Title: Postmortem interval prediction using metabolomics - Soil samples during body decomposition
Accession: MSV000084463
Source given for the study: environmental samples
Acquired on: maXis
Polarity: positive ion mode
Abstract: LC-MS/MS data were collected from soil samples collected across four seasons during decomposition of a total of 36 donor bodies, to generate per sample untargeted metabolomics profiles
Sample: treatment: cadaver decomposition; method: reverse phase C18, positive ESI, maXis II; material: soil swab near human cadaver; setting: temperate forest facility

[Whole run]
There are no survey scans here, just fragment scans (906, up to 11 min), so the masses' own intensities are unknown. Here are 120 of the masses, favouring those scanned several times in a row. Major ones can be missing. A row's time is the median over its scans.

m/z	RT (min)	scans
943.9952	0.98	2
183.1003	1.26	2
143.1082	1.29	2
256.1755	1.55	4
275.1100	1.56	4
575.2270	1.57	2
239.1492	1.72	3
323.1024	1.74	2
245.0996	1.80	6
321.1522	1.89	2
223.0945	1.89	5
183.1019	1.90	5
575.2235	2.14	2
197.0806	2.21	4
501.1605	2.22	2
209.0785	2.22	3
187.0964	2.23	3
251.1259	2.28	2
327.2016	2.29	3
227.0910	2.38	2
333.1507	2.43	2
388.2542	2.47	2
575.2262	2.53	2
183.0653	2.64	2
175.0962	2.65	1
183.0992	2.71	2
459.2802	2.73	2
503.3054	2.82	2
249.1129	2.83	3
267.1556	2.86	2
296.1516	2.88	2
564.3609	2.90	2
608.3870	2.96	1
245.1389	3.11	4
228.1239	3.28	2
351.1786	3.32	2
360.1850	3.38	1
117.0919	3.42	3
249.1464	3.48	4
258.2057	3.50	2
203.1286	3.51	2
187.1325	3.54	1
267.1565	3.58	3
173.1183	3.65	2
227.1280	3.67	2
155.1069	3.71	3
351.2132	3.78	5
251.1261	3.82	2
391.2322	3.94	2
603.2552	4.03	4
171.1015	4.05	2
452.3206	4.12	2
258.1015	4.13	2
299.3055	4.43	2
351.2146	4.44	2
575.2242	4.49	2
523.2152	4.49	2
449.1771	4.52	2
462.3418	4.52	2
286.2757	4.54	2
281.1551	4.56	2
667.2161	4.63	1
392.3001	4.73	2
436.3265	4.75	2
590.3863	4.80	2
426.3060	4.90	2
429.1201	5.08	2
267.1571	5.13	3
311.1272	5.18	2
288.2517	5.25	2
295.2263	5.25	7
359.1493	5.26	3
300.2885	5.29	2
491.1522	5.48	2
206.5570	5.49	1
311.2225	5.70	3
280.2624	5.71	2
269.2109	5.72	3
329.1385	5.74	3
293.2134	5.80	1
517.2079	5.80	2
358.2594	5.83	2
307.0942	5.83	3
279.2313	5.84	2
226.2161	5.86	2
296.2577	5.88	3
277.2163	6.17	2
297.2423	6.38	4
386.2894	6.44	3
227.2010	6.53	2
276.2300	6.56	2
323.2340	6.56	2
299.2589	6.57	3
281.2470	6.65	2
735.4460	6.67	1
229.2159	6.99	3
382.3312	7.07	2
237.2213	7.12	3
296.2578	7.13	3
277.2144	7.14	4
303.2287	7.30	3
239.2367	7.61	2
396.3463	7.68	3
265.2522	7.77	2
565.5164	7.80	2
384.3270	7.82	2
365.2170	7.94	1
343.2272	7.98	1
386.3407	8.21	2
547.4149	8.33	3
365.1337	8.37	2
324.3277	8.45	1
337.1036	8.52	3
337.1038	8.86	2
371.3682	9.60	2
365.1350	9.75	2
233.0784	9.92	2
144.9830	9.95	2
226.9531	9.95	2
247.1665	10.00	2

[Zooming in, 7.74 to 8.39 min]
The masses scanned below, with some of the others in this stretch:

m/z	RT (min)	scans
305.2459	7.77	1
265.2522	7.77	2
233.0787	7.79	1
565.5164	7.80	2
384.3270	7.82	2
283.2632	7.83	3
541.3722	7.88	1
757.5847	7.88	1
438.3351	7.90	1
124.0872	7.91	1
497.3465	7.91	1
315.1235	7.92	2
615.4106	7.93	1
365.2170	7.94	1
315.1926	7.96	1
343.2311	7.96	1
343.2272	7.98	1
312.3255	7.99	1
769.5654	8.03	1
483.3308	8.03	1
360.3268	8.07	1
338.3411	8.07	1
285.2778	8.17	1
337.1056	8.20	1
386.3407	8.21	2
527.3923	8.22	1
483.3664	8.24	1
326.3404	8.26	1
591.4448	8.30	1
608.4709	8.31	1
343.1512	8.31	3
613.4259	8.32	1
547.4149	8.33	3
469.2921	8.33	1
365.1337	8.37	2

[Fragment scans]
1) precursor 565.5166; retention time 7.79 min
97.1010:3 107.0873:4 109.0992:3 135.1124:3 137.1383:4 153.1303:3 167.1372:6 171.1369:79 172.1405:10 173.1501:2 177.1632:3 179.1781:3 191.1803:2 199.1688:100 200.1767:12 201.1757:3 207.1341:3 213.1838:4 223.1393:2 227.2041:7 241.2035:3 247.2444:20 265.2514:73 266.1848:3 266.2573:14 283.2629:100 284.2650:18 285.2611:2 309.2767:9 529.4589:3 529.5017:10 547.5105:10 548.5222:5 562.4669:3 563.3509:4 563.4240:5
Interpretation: Precursor loses H2O to 547.5105, 2 H2O to 529.5017. Fragment formulas: 283.2629 C18H35O2+, 265.2514 C18H33O+, 199.1688 C12H23O2+, 171.1369 C10H19O2+. Ion formula probably C36H69O4+. Likely class: Fatty Acyls.

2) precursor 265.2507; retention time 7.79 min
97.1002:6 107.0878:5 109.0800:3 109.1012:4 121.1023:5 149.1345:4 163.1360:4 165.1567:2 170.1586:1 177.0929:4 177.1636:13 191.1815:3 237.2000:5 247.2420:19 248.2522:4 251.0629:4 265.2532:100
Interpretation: Peaks explained: 247.2420 C18H31+, 177.1636 C13H21+, 121.1023 C9H13+, 97.1002 C7H13+. Ion formula C18H33O+; adduct and structure open. May be an in-source fragment.

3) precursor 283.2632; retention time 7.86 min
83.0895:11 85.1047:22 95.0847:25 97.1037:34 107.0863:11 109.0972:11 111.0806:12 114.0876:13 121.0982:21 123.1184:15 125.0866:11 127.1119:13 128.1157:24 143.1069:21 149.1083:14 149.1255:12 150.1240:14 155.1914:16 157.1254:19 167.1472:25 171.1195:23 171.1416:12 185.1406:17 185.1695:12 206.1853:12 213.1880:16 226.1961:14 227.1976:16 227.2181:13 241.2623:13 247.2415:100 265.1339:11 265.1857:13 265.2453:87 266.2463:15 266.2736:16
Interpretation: Precursor loses 2 H2O to 247.2415. Peaks explained: 247.2415 C18H31+, 143.1069 C8H15O2+, 123.1184 C9H15+, 95.0847 C7H11+. Ion formula probably C18H35O2+. May be an in-source fragment. Much of the strong signal is not assigned to this ion.

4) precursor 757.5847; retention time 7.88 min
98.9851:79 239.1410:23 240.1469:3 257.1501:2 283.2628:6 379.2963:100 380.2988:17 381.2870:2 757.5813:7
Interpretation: Fragments: 283.2628 C18H35O2+, 98.9851 H4O4P+. Ion formula C40H87O8P2+; adduct and structure open. Likely class: Organic phosphoric acids and derivatives.

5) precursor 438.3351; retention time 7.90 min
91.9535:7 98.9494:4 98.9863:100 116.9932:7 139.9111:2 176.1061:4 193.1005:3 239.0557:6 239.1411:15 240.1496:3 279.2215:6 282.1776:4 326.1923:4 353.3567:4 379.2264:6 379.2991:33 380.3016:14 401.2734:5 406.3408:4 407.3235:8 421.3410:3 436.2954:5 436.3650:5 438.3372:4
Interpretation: Assigned product ions: 379.2991 C20H44O4P+, 176.1061 C11H14NO+. Ion formula probably C22H49NO5P+.

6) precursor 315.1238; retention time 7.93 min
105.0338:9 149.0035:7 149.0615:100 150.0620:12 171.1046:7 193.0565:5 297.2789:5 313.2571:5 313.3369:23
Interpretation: Fragments: 149.0615 C9H9O2+, 105.0338 C7H5O+. Likely Diethylene glycol dibenzoate, O=C(OCCOCCOC(=O)c1ccccc1)c1ccccc1 (C18H18O5, [M+H]+).
Possible structures for C18H18O5 [M+H]+ (probability):
Diethylene glycol dibenzoate, O=C(OCCOCCOC(=O)c1ccccc1)c1ccccc1, p=85%
none of these, p=15%

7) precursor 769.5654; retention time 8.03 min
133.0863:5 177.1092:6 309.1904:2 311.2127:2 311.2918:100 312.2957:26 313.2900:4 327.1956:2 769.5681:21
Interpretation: Peaks explained: 311.2918 C20H39O2+, 133.0863 C6H13O3+. Tentatively CCCCCCCCCCCCCCCCCC(=O)OCCOCCOCCOCCOCCOCCOCCOCCOCCOCCOCCO or a related isomer (C40H80O13, [M+H]+).

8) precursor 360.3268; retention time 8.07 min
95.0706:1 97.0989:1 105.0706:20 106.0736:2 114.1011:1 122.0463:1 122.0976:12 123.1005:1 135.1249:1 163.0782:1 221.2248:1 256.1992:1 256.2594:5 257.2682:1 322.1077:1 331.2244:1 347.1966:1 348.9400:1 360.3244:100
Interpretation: Tentatively C16 0 N-Acyl 2-phenylethylamine, CCCCCCCCCCCCCCCC(=O)NCCc1ccccc1 or a related isomer (C24H41NO, [M+H]+). A better scan would help confirm this.

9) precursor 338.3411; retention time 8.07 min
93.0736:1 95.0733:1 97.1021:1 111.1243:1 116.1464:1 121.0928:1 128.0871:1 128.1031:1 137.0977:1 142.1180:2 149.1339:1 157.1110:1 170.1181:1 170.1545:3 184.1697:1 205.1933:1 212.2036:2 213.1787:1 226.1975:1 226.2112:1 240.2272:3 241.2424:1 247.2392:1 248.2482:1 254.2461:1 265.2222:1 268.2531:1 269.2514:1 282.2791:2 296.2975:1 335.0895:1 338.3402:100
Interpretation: Precursor loses C3H6 to 296.2975, C4H8 to 282.2791. Peaks explained: 282.2791 C18H36NO+, 254.2461 C16H32NO+, 184.1697 C11H22NO+, 170.1545 C10H20NO+. Likely formula C22H43NO ([M+H]+, ion C22H44NO+).

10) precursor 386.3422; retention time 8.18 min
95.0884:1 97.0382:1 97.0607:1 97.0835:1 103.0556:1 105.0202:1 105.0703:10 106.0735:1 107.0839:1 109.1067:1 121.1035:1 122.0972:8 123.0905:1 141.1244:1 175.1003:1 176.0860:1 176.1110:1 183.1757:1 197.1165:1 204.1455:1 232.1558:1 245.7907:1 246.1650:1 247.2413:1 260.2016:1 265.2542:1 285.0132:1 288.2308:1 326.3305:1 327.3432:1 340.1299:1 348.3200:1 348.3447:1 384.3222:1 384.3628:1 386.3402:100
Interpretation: Fragments: 288.2308 C19H30NO+, 122.0972 C8H12N+, 105.0703 C8H9+. Likely formula C26H43NO ([M+H]+, ion C26H44NO+). Likely class: Fatty Acyls.

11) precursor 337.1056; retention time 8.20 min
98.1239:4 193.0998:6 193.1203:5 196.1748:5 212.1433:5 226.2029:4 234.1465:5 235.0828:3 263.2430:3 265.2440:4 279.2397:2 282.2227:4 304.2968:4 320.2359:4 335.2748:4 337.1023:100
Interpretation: Ion formula probably C18H18NaO5+. Another ion of the same compound would help confirm this.

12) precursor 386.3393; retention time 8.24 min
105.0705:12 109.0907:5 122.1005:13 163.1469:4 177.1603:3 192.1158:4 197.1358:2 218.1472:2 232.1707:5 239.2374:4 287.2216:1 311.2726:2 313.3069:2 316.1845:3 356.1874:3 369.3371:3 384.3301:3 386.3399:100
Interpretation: Assigned product ions: 239.2374 C16H31O+, 232.1707 C15H22NO+, 163.1469 C12H19+, 105.0705 C8H9+. Ion formula C26H44NO+; adduct and structure open.

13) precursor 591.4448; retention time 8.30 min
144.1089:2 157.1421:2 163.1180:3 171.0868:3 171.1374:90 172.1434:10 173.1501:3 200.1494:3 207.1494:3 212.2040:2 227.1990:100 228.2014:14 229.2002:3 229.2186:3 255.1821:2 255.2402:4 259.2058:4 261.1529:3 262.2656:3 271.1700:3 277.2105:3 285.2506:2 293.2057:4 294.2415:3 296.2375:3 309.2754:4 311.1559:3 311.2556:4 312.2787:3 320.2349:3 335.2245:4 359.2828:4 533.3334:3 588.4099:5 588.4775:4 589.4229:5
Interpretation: Assigned ions: 309.2754 C20H37O2+, 227.1990 C14H27O2+, 171.1374 C10H19O2+. Tentatively CCCCCCCCCCCC(=O)OCCOCCOCCOCCOCCOCCOC(=O)CCCCCCC or a related isomer (C32H62O9, [M+H]+).

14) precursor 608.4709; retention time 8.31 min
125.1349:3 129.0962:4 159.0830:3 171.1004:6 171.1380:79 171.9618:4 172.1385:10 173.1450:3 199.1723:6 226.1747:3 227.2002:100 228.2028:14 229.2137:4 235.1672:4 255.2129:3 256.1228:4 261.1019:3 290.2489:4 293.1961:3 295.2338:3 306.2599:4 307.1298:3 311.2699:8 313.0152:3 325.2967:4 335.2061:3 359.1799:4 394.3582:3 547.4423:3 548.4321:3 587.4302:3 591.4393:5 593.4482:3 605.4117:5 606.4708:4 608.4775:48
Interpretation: Appears at about the same time as scan 13, and the two masses fit one molecule, C32H62O9, as [M+H]+ there and [M+NH4]+ here. [M+NH4]+ of C32H62O9; probably CCCCCCCCCCCC(=O)OCCOCCOCCOCCOCCOCCOC(=O)CCCCCCC or a near isomer.

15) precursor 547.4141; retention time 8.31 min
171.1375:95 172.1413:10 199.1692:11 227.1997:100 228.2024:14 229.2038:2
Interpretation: Assigned ions: 227.1997 C14H27O2+, 171.1375 C10H19O2+. Tentatively CCCCCCCCCCCC(=O)OCCOCCOCCOCCOCCOC(=O)CCCCCCC or a related isomer (C30H58O8, [M+H]+). Likely class: Glycerolipids.

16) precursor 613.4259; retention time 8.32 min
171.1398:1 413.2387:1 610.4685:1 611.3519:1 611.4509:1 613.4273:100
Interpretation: Appears at about the same time as scan 14, and the two masses fit one molecule, C32H62O9, as [M+NH4]+ there and [M+Na]+ here. That would make the ion C32H62NaO9+.

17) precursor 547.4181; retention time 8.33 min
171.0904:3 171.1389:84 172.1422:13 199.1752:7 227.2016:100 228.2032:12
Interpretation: Assigned product ions: 227.2016 C14H27O2+, 171.1389 C10H19O2+. Tentatively CCCCCCCCCCCC(=O)OCCOCCOCCOCCOCCOC(=O)CCCCCCC or a related isomer (C30H58O8, [M+H]+). Likely class: Glycerolipids.

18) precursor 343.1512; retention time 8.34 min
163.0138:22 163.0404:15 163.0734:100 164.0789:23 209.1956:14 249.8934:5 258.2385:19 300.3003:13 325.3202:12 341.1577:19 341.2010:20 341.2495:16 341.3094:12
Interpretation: Assigned ions: 163.0734 C10H11O2+, 163.0404 C9H7O3+. [M+H]+ of C20H22O5; best candidate, uncertain: Di(propylene glycol) dibenzoate, CC(COCC(C)OC(=O)c1ccccc1)OC(=O)c1ccccc1. Much of the strong signal is not assigned to this ion.

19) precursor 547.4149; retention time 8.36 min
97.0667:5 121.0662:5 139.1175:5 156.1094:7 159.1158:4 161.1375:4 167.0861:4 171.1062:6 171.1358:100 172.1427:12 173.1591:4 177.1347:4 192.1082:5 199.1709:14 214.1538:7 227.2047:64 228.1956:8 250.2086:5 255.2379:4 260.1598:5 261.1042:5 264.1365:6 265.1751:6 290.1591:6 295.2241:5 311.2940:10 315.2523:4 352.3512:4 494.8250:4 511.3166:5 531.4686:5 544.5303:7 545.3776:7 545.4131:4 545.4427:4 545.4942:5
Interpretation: Ion formula C30H59O8+; adduct and structure open. A better scan would help confirm this. Much of the strong signal is not assigned to this ion.

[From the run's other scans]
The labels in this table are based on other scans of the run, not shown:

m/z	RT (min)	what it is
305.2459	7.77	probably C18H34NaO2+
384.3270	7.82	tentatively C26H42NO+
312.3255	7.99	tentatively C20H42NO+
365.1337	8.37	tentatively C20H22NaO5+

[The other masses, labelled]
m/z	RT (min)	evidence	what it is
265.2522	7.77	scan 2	C18H33O+
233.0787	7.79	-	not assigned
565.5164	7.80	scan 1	tentatively C36H69O4+
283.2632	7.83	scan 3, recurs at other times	tentatively C18H35O2+ (the spectrum may be mixed) (perhaps background, or a peak's tail)
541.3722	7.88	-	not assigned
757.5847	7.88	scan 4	C40H87O8P2+
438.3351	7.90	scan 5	tentatively C22H49NO5P+
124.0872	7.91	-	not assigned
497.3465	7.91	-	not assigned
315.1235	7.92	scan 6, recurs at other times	likely Diethylene glycol dibenzoate, C18H18O5 [M+H]+, usually a lab contaminant (perhaps background, or a peak's tail)
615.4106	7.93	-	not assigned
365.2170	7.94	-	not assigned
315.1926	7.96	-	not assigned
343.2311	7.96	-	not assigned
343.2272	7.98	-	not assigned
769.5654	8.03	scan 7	tentatively CCCCCCCCCCCCCCCCCC(=O)OCCOCCOCCOCCOCCOCCOCCOCCOCCOCCOCCO or an isomer, C40H80O13 [M+H]+, usually a lab contaminant
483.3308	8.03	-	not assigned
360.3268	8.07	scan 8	tentatively C16 0 N-Acyl 2-phenylethylamine or an isomer, C24H41NO [M+H]+
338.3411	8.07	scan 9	probably C22H43NO [M+H]+
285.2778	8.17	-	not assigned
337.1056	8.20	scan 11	tentatively C18H18NaO5+
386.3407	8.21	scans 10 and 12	probably C26H43NO [M+H]+
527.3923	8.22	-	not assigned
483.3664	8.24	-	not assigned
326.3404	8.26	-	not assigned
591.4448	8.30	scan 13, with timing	probably [M+H]+ of the molecule that gives 608.4709 (C32H62O9), usually a lab contaminant
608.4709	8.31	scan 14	likely CCCCCCCCCCCC(=O)OCCOCCOCCOCCOCCOCCOC(=O)CCCCCCC or an isomer, C32H62O9 [M+NH4]+, usually a lab contaminant
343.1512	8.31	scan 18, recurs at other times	tentatively Di(propylene glycol) dibenzoate, C20H22O5 [M+H]+ (the spectrum may be mixed), usually a lab contaminant (perhaps background, or a peak's tail)
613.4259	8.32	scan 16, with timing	probably [M+Na]+ of the molecule that gives 608.4709 (C32H62O9), usually a lab contaminant
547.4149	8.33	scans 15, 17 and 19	tentatively CCCCCCCCCCCC(=O)OCCOCCOCCOCCOCCOC(=O)CCCCCCC or an isomer, C30H58O8 [M+H]+, usually a lab contaminant
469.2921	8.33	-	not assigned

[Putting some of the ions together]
- At 8.31 min, 3 masses probably come from one molecule, likely CCCCCCCCCCCC(=O)OCCOCCOCCOCCOCCOCCOC(=O)CCCCCCC or an isomer (C32H62O9), usually a lab contaminant: 608.4709 [M+NH4]+, 591.4448 [M+H]+ and 613.4259 [M+Na]+.